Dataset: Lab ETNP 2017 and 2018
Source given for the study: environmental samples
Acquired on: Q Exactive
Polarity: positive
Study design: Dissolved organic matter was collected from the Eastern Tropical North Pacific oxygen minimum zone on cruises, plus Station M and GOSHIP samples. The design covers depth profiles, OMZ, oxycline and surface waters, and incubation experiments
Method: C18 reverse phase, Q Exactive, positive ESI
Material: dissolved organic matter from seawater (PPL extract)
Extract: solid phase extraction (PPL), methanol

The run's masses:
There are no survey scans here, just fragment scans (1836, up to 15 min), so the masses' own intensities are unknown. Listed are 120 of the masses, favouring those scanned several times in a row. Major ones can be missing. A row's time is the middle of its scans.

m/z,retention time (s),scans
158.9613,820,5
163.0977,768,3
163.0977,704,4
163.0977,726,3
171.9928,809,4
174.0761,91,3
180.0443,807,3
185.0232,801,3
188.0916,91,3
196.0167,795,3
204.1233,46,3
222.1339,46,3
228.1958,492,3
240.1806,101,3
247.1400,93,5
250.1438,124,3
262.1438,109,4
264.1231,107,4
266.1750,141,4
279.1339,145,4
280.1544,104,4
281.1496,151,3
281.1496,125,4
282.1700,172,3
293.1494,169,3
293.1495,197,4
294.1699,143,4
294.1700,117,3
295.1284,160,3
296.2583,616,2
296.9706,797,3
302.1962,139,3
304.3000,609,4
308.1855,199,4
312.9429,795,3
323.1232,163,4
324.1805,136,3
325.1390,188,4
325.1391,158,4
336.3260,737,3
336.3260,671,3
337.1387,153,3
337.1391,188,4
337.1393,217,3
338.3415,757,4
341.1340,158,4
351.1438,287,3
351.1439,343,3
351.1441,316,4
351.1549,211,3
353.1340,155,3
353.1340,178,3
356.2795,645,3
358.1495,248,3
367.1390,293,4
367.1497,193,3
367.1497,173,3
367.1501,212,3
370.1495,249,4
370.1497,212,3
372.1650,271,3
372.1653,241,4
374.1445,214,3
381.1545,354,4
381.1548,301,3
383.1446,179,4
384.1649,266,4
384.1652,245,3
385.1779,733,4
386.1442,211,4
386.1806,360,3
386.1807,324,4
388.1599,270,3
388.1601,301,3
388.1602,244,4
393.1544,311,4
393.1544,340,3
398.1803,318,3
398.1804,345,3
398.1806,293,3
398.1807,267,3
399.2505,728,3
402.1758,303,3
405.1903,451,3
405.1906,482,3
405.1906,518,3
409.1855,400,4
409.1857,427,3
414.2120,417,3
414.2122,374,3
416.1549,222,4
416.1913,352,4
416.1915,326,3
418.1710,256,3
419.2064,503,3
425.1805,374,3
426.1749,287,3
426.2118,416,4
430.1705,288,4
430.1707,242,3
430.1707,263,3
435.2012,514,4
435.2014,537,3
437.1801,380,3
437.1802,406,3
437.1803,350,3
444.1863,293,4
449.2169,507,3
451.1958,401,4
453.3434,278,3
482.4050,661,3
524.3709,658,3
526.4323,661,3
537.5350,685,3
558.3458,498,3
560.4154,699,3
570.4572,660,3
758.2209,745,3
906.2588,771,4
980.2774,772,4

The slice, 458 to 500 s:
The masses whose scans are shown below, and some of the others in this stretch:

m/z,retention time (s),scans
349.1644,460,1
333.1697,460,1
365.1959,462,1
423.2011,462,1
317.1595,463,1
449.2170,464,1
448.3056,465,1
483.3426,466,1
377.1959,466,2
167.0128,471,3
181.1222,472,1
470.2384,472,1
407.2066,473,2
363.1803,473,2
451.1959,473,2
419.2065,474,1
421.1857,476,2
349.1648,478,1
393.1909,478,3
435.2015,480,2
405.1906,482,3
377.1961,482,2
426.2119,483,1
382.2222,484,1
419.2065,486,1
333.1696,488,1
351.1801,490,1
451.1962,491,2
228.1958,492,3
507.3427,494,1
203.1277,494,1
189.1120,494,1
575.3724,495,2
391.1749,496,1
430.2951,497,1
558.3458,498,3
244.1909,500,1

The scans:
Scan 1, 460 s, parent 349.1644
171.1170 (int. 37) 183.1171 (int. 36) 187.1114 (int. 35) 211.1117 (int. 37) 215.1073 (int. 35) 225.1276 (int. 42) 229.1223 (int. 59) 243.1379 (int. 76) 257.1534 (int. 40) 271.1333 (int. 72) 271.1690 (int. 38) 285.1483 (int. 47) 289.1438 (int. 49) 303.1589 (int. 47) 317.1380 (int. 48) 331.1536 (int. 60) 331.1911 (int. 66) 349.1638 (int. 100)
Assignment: Composition C19H25O6+; not identified further.
Assigned peaks: 349.1638 C19H25O6+ precursor; 331.1536 C19H23O5+ (H2O lost); 317.1380 C18H21O5+ (CH4O lost); 303.1589 C18H23O4+ (CH2O2 lost); 289.1438 C17H21O4+ (C2H4O2 lost); 285.1483 C18H21O3+ (CH2O2 + H2O lost); 271.1690 C18H23O2+ (CH2O4 lost); 271.1333 C17H19O3+ (C2H6O3 lost); 257.1534 C17H21O2+ (C2H4O4 lost); 243.1379 C16H19O2+ (C3H6O4 lost); 229.1223 C15H17O2+ (C4H8O4 lost); 225.1276 C16H17O+ (C3H8O5 lost); 215.1073 C14H15O2+ (C5H10O4 lost); 211.1117 C15H15O+ (C4H10O5 lost); 187.1114 C13H15O+ (C6H10O5 lost); 183.1171 C14H15+ (C5H10O6 lost); 171.1170 C13H15+ (C6H10O6 lost)

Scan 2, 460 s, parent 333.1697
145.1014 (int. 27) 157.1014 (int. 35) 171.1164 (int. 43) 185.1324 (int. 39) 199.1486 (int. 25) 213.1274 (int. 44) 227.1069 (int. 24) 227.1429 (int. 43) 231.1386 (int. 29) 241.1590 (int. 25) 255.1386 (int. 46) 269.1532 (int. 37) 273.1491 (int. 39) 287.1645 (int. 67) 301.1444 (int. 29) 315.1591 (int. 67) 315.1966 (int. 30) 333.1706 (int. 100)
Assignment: Composition C19H25O5+; not identified further.
Assigned peaks: 333.1706 C19H25O5+ precursor; 315.1591 C19H23O4+ (H2O lost); 301.1444 C18H21O4+ (CH4O lost); 287.1645 C18H23O3+ (CH2O2 lost); 273.1491 C17H21O3+ (C2H4O2 lost); 269.1532 C18H21O2+ (CH2O2 + H2O lost); 255.1386 C17H19O2+ (C2H6O3 lost); 241.1590 C17H21O+ (C2H4O4 lost); 231.1386 C15H19O2+ (C4H6O3 lost); 227.1429 C16H19O+ (C3H6O4 lost); 227.1069 C15H15O2+ (C4H10O3 lost); 213.1274 C15H17O+ (C4H8O4 lost); 199.1486 C15H19+ (C4H6O5 lost); 185.1324 C14H17+ (C5H8O5 lost); 171.1164 C13H15+ (C6H10O5 lost); 157.1014 C12H13+ (C7H12O5 lost); 145.1014 C11H13+ (C8H12O5 lost)

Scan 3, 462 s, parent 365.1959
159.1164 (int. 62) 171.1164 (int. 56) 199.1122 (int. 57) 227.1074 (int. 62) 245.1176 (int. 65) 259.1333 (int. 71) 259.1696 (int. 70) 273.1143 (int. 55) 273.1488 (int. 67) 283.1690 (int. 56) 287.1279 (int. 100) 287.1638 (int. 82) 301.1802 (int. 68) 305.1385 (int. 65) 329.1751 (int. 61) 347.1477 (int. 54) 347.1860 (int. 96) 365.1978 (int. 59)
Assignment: C20H29O6+; most likely C20H28O6 as [M+H]+. No structure assigned.
Assigned peaks: 365.1978 C20H29O6+ precursor; 347.1860 C20H27O5+ (H2O lost); 329.1751 C20H25O4+ (2 H2O lost); 305.1385 C17H21O5+ (C3H8O lost); 301.1802 C19H25O3+ (CH2O2 + H2O lost); 287.1638 C18H23O3+ (C2H6O3 lost); 287.1279 C17H19O4+; 283.1690 C19H23O2+; 273.1488 C17H21O3+ (C3H8O3 lost); 259.1696 C17H23O2+ (C3H6O4 lost); 259.1333 C16H19O3+ (C4H10O3 lost); 245.1176 C15H17O3+ (C5H12O3 lost); 199.1122 C14H15O+ (C6H14O5 lost); 171.1164 C13H15+ (C7H14O6 lost); 159.1164 C12H15+

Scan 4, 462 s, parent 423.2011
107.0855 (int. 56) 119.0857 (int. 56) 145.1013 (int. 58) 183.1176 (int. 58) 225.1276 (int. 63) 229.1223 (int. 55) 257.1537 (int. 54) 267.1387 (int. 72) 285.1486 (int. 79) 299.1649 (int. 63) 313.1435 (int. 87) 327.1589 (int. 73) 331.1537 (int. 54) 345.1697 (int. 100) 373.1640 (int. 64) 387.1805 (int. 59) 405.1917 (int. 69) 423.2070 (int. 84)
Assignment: C22H31O8+; most likely C22H30O8 as [M+H]+. No structure assigned.
Assigned peaks: 405.1917 C22H29O7+ (H2O lost); 387.1805 C22H27O6+ (2 H2O lost); 373.1640 C21H25O6+; 345.1697 C20H25O5+ (C2H6O3 lost); 331.1537 C19H23O5+ (C3H8O3 lost); 327.1589 C20H23O4+; 313.1435 C19H21O4+; 299.1649 C19H23O3+ (C3H8O5 lost); 285.1486 C18H21O3+ (C4H10O5 lost); 257.1537 C17H21O2+ (C5H10O6 lost); 229.1223 C15H17O2+ (C7H14O6 lost); 225.1276 C16H17O+ (C6H14O7 lost); 183.1176 C14H15+; 145.1013 C11H13+; 119.0857 C9H11+; 107.0855 C8H11+

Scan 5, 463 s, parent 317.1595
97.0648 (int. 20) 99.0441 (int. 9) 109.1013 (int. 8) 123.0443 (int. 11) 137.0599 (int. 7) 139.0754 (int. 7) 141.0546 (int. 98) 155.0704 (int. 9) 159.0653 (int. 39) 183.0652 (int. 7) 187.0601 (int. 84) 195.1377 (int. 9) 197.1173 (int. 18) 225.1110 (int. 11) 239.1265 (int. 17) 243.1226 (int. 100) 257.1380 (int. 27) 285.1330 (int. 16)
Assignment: C15H25O7+; most likely C15H24O7 as [M+H]+. No structure assigned.
Assigned peaks: 285.1330 C14H21O6+ (CH4O lost); 257.1380 C13H21O5+ (C2H4O2 lost); 243.1226 C12H19O5+ (C3H6O2 lost); 197.1173 C11H17O3+ (C4H8O4 lost); 195.1377 C12H19O2+ (C3H6O5 lost); 187.0601 C8H11O5+ (C7H14O2 lost); 183.0652 C9H11O4+ (C6H14O3 lost); 159.0653 C7H11O4+ (C8H14O3 lost); 155.0704 C8H11O3+ (C7H14O4 lost); 141.0546 C7H9O3+ (C8H16O4 lost); 139.0754 C8H11O2+ (C7H14O5 lost); 137.0599 C8H9O2+ (C7H16O5 lost); 123.0443 C7H7O2+ (C8H18O5 lost); 109.1013 C8H13+; 99.0441 C5H7O2+; 97.0648 C6H9O+

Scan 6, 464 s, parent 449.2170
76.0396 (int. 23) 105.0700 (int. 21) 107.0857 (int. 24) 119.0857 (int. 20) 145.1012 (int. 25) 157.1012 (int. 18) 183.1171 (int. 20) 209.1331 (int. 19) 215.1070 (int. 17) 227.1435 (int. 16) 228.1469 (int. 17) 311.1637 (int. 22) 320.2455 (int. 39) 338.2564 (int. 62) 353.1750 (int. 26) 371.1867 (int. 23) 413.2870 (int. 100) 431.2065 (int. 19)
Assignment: Tentative composition C24H33O8+.
Assigned peaks: 431.2065 C24H31O7+ (H2O lost); 371.1867 C22H27O5+ (C2H6O3 lost); 353.1750 C22H25O4+; 311.1637 C20H23O3+ (C4H10O5 lost); 227.1435 C16H19O+; 215.1070 C14H15O2+; 209.1331 C16H17+; 183.1171 C14H15+; 157.1012 C12H13+; 145.1012 C11H13+; 119.0857 C9H11+; 107.0857 C8H11+; 105.0700 C8H9+

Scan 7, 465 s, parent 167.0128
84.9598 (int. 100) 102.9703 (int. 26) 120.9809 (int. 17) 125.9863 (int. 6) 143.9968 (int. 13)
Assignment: Reads as inorganic or metal-containing ion.

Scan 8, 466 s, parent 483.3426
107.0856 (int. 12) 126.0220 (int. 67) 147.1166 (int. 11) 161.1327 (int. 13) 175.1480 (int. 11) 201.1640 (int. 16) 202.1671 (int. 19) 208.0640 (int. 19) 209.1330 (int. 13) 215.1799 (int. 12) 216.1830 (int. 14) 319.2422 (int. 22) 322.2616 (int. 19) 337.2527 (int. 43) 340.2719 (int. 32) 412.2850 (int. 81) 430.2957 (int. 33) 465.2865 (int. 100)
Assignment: Small ions: 161.1327 C12H17+, 147.1166 C11H15+, 107.0856 C8H11+.

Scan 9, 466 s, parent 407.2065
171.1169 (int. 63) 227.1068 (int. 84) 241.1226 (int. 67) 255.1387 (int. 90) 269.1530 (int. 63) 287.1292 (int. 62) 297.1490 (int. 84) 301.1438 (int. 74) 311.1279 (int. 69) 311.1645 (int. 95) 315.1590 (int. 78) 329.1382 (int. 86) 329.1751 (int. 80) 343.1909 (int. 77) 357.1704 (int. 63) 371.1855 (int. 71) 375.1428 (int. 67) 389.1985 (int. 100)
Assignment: C22H31O7+; most likely C22H30O7 as [M+H]+. No structure assigned.
Assigned peaks: 371.1855 C22H27O5+ (2 H2O lost); 357.1704 C21H25O5+; 343.1909 C21H27O4+ (CH2O2 + H2O lost); 329.1751 C20H25O4+ (C2H6O3 lost); 329.1382 C19H21O5+; 315.1590 C19H23O4+ (C3H8O3 lost); 311.1645 C20H23O3+; 311.1279 C19H19O4+; 301.1438 C18H21O4+ (C4H10O3 lost); 297.1490 C19H21O3+; 269.1530 C18H21O2+ (C4H10O5 lost); 255.1387 C17H19O2+ (C5H12O5 lost); 241.1226 C16H17O2+ (C6H14O5 lost); 227.1068 C15H15O2+ (C7H16O5 lost); 171.1169 C13H15+

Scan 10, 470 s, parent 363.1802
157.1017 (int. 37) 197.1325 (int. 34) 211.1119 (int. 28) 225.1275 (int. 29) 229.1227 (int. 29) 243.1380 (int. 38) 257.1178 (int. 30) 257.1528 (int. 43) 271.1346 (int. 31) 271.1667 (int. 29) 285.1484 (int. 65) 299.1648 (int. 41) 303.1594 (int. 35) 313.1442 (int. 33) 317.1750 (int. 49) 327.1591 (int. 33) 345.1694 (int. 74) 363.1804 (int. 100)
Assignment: C20H27O6+; most likely C20H26O6 as [M+H]+. No structure assigned.
Assigned peaks: 363.1804 C20H27O6+ precursor; 345.1694 C20H25O5+ (H2O lost); 327.1591 C20H23O4+ (2 H2O lost); 317.1750 C19H25O4+ (CH2O2 lost); 313.1442 C19H21O4+; 303.1594 C18H23O4+ (C2H4O2 lost); 299.1648 C19H23O3+ (CH2O2 + H2O lost); 285.1484 C18H21O3+ (C2H6O3 lost); 257.1528 C17H21O2+ (C3H6O4 lost); 257.1178 C16H17O3+ (C4H10O3 lost); 243.1380 C16H19O2+ (C4H8O4 lost); 229.1227 C15H17O2+ (C5H10O4 lost); 225.1275 C16H17O+ (C4H10O5 lost); 211.1119 C15H15O+ (C5H12O5 lost); 197.1325 C15H17+ (C5H10O6 lost); 157.1017 C12H13+

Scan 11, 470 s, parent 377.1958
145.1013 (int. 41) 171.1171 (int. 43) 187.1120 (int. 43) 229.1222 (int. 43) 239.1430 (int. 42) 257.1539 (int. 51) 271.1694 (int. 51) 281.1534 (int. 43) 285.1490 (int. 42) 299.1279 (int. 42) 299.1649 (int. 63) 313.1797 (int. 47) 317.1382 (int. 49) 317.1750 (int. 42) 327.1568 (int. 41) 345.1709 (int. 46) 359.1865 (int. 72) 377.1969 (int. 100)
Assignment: C21H29O6+; most likely C21H28O6 as [M+H]+. No structure assigned.
Assigned peaks: 377.1969 C21H29O6+ precursor; 359.1865 C21H27O5+ (H2O lost); 345.1709 C20H25O5+ (CH4O lost); 317.1750 C19H25O4+ (C2H4O2 lost); 317.1382 C18H21O5+ (C3H8O lost); 313.1797 C20H25O3+ (CH2O2 + H2O lost); 299.1649 C19H23O3+ (C2H6O3 lost); 299.1279 C18H19O4+; 285.1490 C18H21O3+ (C3H8O3 lost); 281.1534 C19H21O2+; 271.1694 C18H23O2+ (C3H6O4 lost); 257.1539 C17H21O2+ (C4H8O4 lost); 239.1430 C17H19O+ (C4H10O5 lost); 229.1222 C15H17O2+ (C6H12O4 lost); 187.1120 C13H15O+ (C8H14O5 lost); 171.1171 C13H15+; 145.1013 C11H13+

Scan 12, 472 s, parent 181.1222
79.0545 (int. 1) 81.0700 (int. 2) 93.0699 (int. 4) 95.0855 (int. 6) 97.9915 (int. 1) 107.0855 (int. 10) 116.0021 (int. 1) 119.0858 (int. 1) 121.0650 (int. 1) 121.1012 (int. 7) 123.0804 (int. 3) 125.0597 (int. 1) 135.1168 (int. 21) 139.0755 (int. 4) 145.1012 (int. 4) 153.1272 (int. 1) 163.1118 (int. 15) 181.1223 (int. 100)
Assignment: Dihydroactinidiolide, C11H16O2, [M+H]+, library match (level 2). SMILES C12=CC(=O)OC1(C)CCCC2(C)C.
Assigned peaks: 181.1223 C11H17O2+ precursor; 163.1118 C11H15O+ (H2O lost); 153.1272 C10H17O+ (CO lost); 145.1012 C11H13+ (2 H2O lost); 139.0755 C8H11O2+ (C3H6 lost); 135.1168 C10H15+ (CH2O2 lost); 125.0597 C7H9O2+ (C4H8 lost); 123.0804 C8H11O+ (C3H6O lost); 121.1012 C9H13+ (C2H4O2 lost); 121.0650 C8H9O+ (C3H8O lost); 119.0858 C9H11+ (C2H6O2 lost); 107.0855 C8H11+ (C3H6O2 lost); 95.0855 C7H11+ (C4H6O2 lost); 93.0699 C7H9+ (C4H8O2 lost); 81.0700 C6H9+ (C5H8O2 lost); 79.0545 C6H7+ (C5H10O2 lost)

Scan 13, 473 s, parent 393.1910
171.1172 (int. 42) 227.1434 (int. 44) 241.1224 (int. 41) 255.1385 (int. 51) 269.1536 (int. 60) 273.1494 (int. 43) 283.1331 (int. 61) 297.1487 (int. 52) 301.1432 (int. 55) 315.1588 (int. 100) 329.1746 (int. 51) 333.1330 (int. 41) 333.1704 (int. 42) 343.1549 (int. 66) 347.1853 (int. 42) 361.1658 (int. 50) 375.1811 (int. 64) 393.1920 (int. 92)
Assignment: C21H29O7+; most likely C21H28O7 as [M+H]+. No structure assigned.
Assigned peaks: 393.1920 C21H29O7+ precursor; 375.1811 C21H27O6+ (H2O lost); 361.1658 C20H25O6+ (CH4O lost); 347.1853 C20H27O5+ (CH2O2 lost); 343.1549 C20H23O5+; 333.1704 C19H25O5+ (C2H4O2 lost); 333.1330 C18H21O6+ (C3H8O lost); 329.1746 C20H25O4+ (CH2O2 + H2O lost); 315.1588 C19H23O4+ (C2H6O3 lost); 301.1432 C18H21O4+ (C3H8O3 lost); 297.1487 C19H21O3+; 283.1331 C18H19O3+; 273.1494 C17H21O3+ (C4H8O4 lost); 269.1536 C18H21O2+ (C3H8O5 lost); 255.1385 C17H19O2+ (C4H10O5 lost); 241.1224 C16H17O2+ (C5H12O5 lost); 227.1434 C16H19O+ (C5H10O6 lost); 171.1172 C13H15+

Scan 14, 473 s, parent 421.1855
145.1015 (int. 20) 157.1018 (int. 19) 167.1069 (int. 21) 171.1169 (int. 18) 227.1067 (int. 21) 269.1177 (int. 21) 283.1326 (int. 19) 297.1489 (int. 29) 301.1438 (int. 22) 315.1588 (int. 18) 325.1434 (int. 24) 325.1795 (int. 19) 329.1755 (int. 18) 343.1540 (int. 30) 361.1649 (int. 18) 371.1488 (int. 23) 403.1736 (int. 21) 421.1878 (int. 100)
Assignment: C22H29O8+; most likely C22H28O8 as [M+H]+. No structure assigned.
Assigned peaks: 421.1878 C22H29O8+ precursor; 371.1488 C21H23O6+; 361.1649 C20H25O6+ (C2H4O2 lost); 343.1540 C20H23O5+ (C2H6O3 lost); 329.1755 C20H25O4+ (C2H4O4 lost); 325.1795 C21H25O3+ (CH4O5 lost); 325.1434 C20H21O4+; 315.1588 C19H23O4+ (C3H6O4 lost); 301.1438 C18H21O4+ (C4H8O4 lost); 297.1489 C19H21O3+ (C3H8O5 lost); 283.1326 C18H19O3+ (C4H10O5 lost); 269.1177 C17H17O3+ (C5H12O5 lost); 227.1067 C15H15O2+ (C7H14O6 lost); 171.1169 C13H15+; 167.1069 C10H15O2+; 157.1018 C12H13+; 145.1015 C11H13+

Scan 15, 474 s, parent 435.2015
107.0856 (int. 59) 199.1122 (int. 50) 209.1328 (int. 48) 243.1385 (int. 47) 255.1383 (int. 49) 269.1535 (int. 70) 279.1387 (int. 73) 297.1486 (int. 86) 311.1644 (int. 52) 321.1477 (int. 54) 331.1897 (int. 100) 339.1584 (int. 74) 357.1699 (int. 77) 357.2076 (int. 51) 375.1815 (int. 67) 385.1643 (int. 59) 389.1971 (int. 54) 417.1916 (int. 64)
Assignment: Composition C23H31O8+; not identified further.
Assigned peaks: 417.1916 C23H29O7+ (H2O lost); 389.1971 C22H29O6+ (CH2O2 lost); 385.1643 C22H25O6+; 375.1815 C21H27O6+ (C2H4O2 lost); 357.1699 C21H25O5+ (C2H6O3 lost); 339.1584 C21H23O4+; 331.1897 C20H27O4+ (C3H4O4 lost); 321.1477 C21H21O3+; 311.1644 C20H23O3+ (C3H8O5 lost); 297.1486 C19H21O3+ (C4H10O5 lost); 269.1535 C18H21O2+ (C5H10O6 lost); 255.1383 C17H19O2+ (C6H12O6 lost); 243.1385 C16H19O2+ (C7H12O6 lost); 209.1328 C16H17+; 199.1122 C14H15O+; 107.0856 C8H11+

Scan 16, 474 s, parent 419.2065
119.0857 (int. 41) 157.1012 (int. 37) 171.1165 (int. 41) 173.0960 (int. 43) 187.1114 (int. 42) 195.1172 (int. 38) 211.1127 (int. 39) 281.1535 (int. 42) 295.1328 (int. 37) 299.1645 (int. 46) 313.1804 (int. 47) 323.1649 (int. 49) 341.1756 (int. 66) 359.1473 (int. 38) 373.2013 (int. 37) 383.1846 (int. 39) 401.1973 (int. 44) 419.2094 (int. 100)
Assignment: Composition C23H31O7+; not identified further.
Assigned peaks: 419.2094 C23H31O7+ precursor; 401.1973 C23H29O6+ (H2O lost); 383.1846 C23H27O5+ (2 H2O lost); 373.2013 C22H29O5+ (CH2O2 lost); 341.1756 C21H25O4+ (C2H6O3 lost); 323.1649 C21H23O3+; 313.1804 C20H25O3+ (C3H6O4 lost); 299.1645 C19H23O3+ (C4H8O4 lost); 281.1535 C19H21O2+ (C4H10O5 lost); 211.1127 C15H15O+; 195.1172 C15H15+; 187.1114 C13H15O+; 173.0960 C12H13O+; 171.1165 C13H15+; 157.1012 C12H13+; 119.0857 C9H11+

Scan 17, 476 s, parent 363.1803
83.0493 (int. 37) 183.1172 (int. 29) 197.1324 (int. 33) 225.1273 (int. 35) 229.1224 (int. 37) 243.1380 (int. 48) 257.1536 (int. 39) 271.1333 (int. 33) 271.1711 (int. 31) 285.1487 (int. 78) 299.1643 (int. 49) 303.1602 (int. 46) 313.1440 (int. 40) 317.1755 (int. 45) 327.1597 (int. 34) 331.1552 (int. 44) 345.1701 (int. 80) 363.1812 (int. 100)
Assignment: C20H27O6+; most likely C20H26O6 as [M+H]+. No structure assigned.
Assigned peaks: 363.1812 C20H27O6+ precursor; 345.1701 C20H25O5+ (H2O lost); 331.1552 C19H23O5+ (CH4O lost); 327.1597 C20H23O4+ (2 H2O lost); 317.1755 C19H25O4+ (CH2O2 lost); 313.1440 C19H21O4+; 303.1602 C18H23O4+ (C2H4O2 lost); 299.1643 C19H23O3+ (CH2O2 + H2O lost); 285.1487 C18H21O3+ (C2H6O3 lost); 271.1333 C17H19O3+ (C3H8O3 lost); 257.1536 C17H21O2+ (C3H6O4 lost); 243.1380 C16H19O2+ (C4H8O4 lost); 229.1224 C15H17O2+ (C5H10O4 lost); 225.1273 C16H17O+ (C4H10O5 lost); 197.1324 C15H17+ (C5H10O6 lost); 183.1172 C14H15+ (C6H12O6 lost); 83.0493 C5H7O+

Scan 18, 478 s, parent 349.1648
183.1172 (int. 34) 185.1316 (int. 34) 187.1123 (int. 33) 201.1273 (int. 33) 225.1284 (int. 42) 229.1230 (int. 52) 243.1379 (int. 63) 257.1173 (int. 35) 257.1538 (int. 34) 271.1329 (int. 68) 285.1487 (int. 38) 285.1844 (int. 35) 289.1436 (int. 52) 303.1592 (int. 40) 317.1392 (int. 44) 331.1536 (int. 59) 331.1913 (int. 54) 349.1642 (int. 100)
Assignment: Composition C19H25O6+; not identified further.
Assigned peaks: 349.1642 C19H25O6+ precursor; 331.1536 C19H23O5+ (H2O lost); 317.1392 C18H21O5+ (CH4O lost); 303.1592 C18H23O4+ (CH2O2 lost); 289.1436 C17H21O4+ (C2H4O2 lost); 285.1487 C18H21O3+ (CH2O2 + H2O lost); 271.1329 C17H19O3+ (C2H6O3 lost); 257.1538 C17H21O2+ (C2H4O4 lost); 257.1173 C16H17O3+ (C3H8O3 lost); 243.1379 C16H19O2+ (C3H6O4 lost); 229.1230 C15H17O2+ (C4H8O4 lost); 225.1284 C16H17O+ (C3H8O5 lost); 201.1273 C14H17O+ (C5H8O5 lost); 187.1123 C13H15O+ (C6H10O5 lost); 185.1316 C14H17+ (C5H8O6 lost); 183.1172 C14H15+ (C5H10O6 lost)

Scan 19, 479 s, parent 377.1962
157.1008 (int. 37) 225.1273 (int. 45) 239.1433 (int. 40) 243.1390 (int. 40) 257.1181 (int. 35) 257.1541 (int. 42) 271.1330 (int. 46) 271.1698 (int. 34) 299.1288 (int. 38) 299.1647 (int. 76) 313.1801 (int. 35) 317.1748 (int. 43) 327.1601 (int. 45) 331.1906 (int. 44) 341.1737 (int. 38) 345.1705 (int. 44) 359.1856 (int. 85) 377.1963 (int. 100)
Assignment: C21H29O6+; most likely C21H28O6 as [M+H]+. No structure assigned.
Assigned peaks: 377.1963 C21H29O6+ precursor; 359.1856 C21H27O5+ (H2O lost); 345.1705 C20H25O5+ (CH4O lost); 331.1906 C20H27O4+ (CH2O2 lost); 327.1601 C20H23O4+; 317.1748 C19H25O4+ (C2H4O2 lost); 313.1801 C20H25O3+ (CH2O2 + H2O lost); 299.1647 C19H23O3+ (C2H6O3 lost); 299.1288 C18H19O4+; 271.1698 C18H23O2+ (C3H6O4 lost); 271.1330 C17H19O3+ (C4H10O3 lost); 257.1541 C17H21O2+ (C4H8O4 lost); 257.1181 C16H17O3+ (C5H12O3 lost); 243.1390 C16H19O2+ (C5H10O4 lost); 239.1433 C17H19O+ (C4H10O5 lost); 225.1273 C16H17O+ (C5H12O5 lost); 157.1008 C12H13+

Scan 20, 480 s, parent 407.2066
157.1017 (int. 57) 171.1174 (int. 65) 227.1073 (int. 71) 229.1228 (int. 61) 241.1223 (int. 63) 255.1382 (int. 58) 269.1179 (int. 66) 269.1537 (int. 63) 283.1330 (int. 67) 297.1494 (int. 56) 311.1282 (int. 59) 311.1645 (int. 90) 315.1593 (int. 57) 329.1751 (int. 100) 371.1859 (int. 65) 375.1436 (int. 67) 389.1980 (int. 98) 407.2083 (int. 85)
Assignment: C22H31O7+; most likely C22H30O7 as [M+H]+. No structure assigned.
Assigned peaks: 407.2083 C22H31O7+ precursor; 371.1859 C22H27O5+ (2 H2O lost); 329.1751 C20H25O4+ (C2H6O3 lost); 315.1593 C19H23O4+ (C3H8O3 lost); 311.1645 C20H23O3+; 311.1282 C19H19O4+; 297.1494 C19H21O3+; 269.1537 C18H21O2+ (C4H10O5 lost); 255.1382 C17H19O2+ (C5H12O5 lost); 241.1223 C16H17O2+ (C6H14O5 lost); 229.1228 C15H17O2+ (C7H14O5 lost); 227.1073 C15H15O2+ (C7H16O5 lost); 171.1174 C13H15+; 157.1017 C12H13+

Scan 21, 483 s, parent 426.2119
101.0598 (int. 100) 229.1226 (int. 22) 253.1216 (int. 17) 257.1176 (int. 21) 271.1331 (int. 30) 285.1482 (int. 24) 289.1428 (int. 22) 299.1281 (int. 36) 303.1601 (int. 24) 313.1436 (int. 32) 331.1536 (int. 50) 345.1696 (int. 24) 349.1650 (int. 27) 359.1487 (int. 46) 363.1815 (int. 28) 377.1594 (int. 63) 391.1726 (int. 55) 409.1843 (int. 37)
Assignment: C21H32NO8+; most likely C21H28O8 as [M+NH4]+. No structure assigned.
Assigned peaks: 377.1594 C20H25O7+; 363.1815 C20H27O6+ (CH5NO2 lost); 359.1487 C20H23O6+; 349.1650 C19H25O6+ (C2H7NO2 lost); 345.1696 C20H25O5+; 331.1536 C19H23O5+; 313.1436 C19H21O4+; 303.1601 C18H23O4+ (C3H9NO4 lost); 299.1281 C18H19O4+; 289.1428 C17H21O4+ (C4H11NO4 lost); 285.1482 C18H21O3+; 229.1226 C15H17O2+ (C6H15NO6 lost); 101.0598 C5H9O2+

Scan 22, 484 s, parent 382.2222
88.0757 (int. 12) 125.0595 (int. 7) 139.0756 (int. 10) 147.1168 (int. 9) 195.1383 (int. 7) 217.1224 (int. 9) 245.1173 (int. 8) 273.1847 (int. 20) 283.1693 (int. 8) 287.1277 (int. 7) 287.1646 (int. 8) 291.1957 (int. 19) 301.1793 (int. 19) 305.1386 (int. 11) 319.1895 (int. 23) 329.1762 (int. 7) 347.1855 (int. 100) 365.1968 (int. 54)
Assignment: Composition C20H32NO6+; not identified further.
Assigned peaks: 365.1968 C20H29O6+ (NH3 lost); 347.1855 C20H27O5+ (H2O + NH3 lost); 319.1895 C19H27O4+ (CH5NO2 lost); 305.1386 C17H21O5+; 301.1793 C19H25O3+; 291.1957 C18H27O3+ (C2H5NO3 lost); 287.1646 C18H23O3+; 287.1277 C17H19O4+; 283.1693 C19H23O2+; 273.1847 C18H25O2+ (C2H7NO4 lost); 217.1224 C14H17O2+ (C6H15NO4 lost); 195.1383 C12H19O2+ (C8H13NO4 lost); 147.1168 C11H15+; 139.0756 C8H11O2+; 125.0595 C7H9O2+

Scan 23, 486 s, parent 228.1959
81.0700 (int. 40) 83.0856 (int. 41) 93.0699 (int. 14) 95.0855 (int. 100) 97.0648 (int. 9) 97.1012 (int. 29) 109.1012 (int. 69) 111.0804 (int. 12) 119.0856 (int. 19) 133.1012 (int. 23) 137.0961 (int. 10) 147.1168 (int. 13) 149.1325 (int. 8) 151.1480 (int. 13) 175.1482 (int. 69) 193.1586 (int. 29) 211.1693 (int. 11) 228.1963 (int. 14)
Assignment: Composition C13H26NO2+; not identified further. Class: Fatty Acyls.
Assigned peaks: 228.1963 C13H26NO2+ precursor; 211.1693 C13H23O2+ (NH3 lost); 193.1586 C13H21O+ (H2O + NH3 lost); 175.1482 C13H19+ (2 H2O + NH3 lost); 151.1480 C11H19+ (C2H7NO2 lost); 149.1325 C11H17+; 147.1168 C11H15+; 133.1012 C10H13+; 119.0856 C9H11+; 111.0804 C7H11O+ (C6H15NO lost); 109.1012 C8H13+ (C5H13NO2 lost); 97.1012 C7H13+ (C6H13NO2 lost); 97.0648 C6H9O+ (C7H17NO lost); 95.0855 C7H11+ (C6H15NO2 lost); 93.0699 C7H9+; 83.0856 C6H11+ (C7H15NO2 lost); 81.0700 C6H9+ (C7H17NO2 lost)

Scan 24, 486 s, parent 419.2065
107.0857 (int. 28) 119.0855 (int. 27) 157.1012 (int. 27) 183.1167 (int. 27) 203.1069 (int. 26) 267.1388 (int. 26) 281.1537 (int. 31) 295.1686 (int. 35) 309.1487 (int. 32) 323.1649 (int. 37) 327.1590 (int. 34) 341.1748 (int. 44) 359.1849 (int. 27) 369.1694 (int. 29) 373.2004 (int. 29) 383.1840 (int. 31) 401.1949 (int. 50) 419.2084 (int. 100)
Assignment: Composition C23H31O7+; not identified further.
Assigned peaks: 419.2084 C23H31O7+ precursor; 401.1949 C23H29O6+ (H2O lost); 373.2004 C22H29O5+ (CH2O2 lost); 369.1694 C22H25O5+; 359.1849 C21H27O5+ (C2H4O2 lost); 341.1748 C21H25O4+ (C2H6O3 lost); 327.1590 C20H23O4+ (C3H8O3 lost); 323.1649 C21H23O3+; 309.1487 C20H21O3+; 295.1686 C20H23O2+ (C3H8O5 lost); 281.1537 C19H21O2+ (C4H10O5 lost); 267.1388 C18H19O2+ (C5H12O5 lost); 203.1069 C13H15O2+; 183.1167 C14H15+; 157.1012 C12H13+; 119.0855 C9H11+; 107.0857 C8H11+

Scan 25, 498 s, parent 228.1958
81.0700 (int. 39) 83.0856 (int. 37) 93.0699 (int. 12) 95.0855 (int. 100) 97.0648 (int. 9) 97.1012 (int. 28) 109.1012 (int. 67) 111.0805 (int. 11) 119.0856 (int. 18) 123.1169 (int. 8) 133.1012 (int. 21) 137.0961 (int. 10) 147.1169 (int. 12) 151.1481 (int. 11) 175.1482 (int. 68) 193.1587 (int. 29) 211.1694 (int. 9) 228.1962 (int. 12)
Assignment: Composition C13H26NO2+; not identified further.
Assigned peaks: 228.1962 C13H26NO2+ precursor; 211.1694 C13H23O2+ (NH3 lost); 193.1587 C13H21O+ (H2O + NH3 lost); 175.1482 C13H19+ (2 H2O + NH3 lost); 151.1481 C11H19+ (C2H7NO2 lost); 147.1169 C11H15+; 133.1012 C10H13+; 123.1169 C9H15+ (C4H11NO2 lost); 119.0856 C9H11+; 111.0805 C7H11O+ (C6H15NO lost); 109.1012 C8H13+ (C5H13NO2 lost); 97.1012 C7H13+ (C6H13NO2 lost); 97.0648 C6H9O+ (C7H17NO lost); 95.0855 C7H11+ (C6H15NO2 lost); 93.0699 C7H9+; 83.0856 C6H11+ (C7H15NO2 lost); 81.0700 C6H9+ (C7H17NO2 lost)

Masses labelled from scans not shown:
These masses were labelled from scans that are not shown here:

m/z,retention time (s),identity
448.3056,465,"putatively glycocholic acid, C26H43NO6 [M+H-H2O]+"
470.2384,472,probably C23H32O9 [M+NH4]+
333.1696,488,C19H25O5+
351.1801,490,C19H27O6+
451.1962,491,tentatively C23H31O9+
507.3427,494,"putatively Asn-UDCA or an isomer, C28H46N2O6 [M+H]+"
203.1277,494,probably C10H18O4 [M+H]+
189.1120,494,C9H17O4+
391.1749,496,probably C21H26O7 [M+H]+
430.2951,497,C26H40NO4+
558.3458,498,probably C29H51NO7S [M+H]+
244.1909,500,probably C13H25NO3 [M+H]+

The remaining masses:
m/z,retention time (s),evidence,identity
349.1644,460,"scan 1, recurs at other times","C19H25O6+ (perhaps background, or a peak's tail)"
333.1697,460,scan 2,C19H25O5+
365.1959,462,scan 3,probably C20H28O6 [M+H]+
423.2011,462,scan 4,probably C22H30O8 [M+H]+
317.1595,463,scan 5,probably C15H24O7 [M+H]+
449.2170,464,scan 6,tentatively C24H33O8+
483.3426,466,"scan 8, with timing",probably [M+NH4]+ of the molecule that gives 448.3056 (putatively glycocholic acid)
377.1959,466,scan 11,probably C21H28O6 [M+H]+
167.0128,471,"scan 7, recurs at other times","probably an inorganic or metal-containing ion (perhaps background, or a peak's tail)"
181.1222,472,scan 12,"putatively Dihydroactinidiolide, C11H16O2 [M+H]+"
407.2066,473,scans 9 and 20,probably C22H30O7 [M+H]+
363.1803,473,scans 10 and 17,probably C20H26O6 [M+H]+
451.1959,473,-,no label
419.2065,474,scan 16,C23H31O7+
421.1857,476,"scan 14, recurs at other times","probably C22H28O8 [M+H]+ (perhaps background, or a peak's tail)"
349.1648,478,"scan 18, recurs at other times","C19H25O6+ (perhaps background, or a peak's tail)"
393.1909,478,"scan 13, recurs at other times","probably C21H28O7 [M+H]+ (perhaps background, or a peak's tail)"
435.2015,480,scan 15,C23H31O8+
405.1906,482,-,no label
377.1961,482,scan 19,probably C21H28O6 [M+H]+
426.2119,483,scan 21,probably C21H28O8 [M+NH4]+
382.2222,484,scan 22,C20H32NO6+
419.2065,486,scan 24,C23H31O7+
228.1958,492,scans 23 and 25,C13H26NO2+
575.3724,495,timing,probably [M+NH4]+ of the molecule that gives 558.3458 (C29H51NO7S)

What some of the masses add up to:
- At 465 s, 2 masses probably come from one molecule, putatively glycocholic acid (C26H43NO6): 448.3056 [M+H-H2O]+ and 483.3426 [M+NH4]+.
- At 498 s, 2 masses probably come from one molecule, C29H51NO7S: 558.3458 [M+H]+ and 575.3724 [M+NH4]+.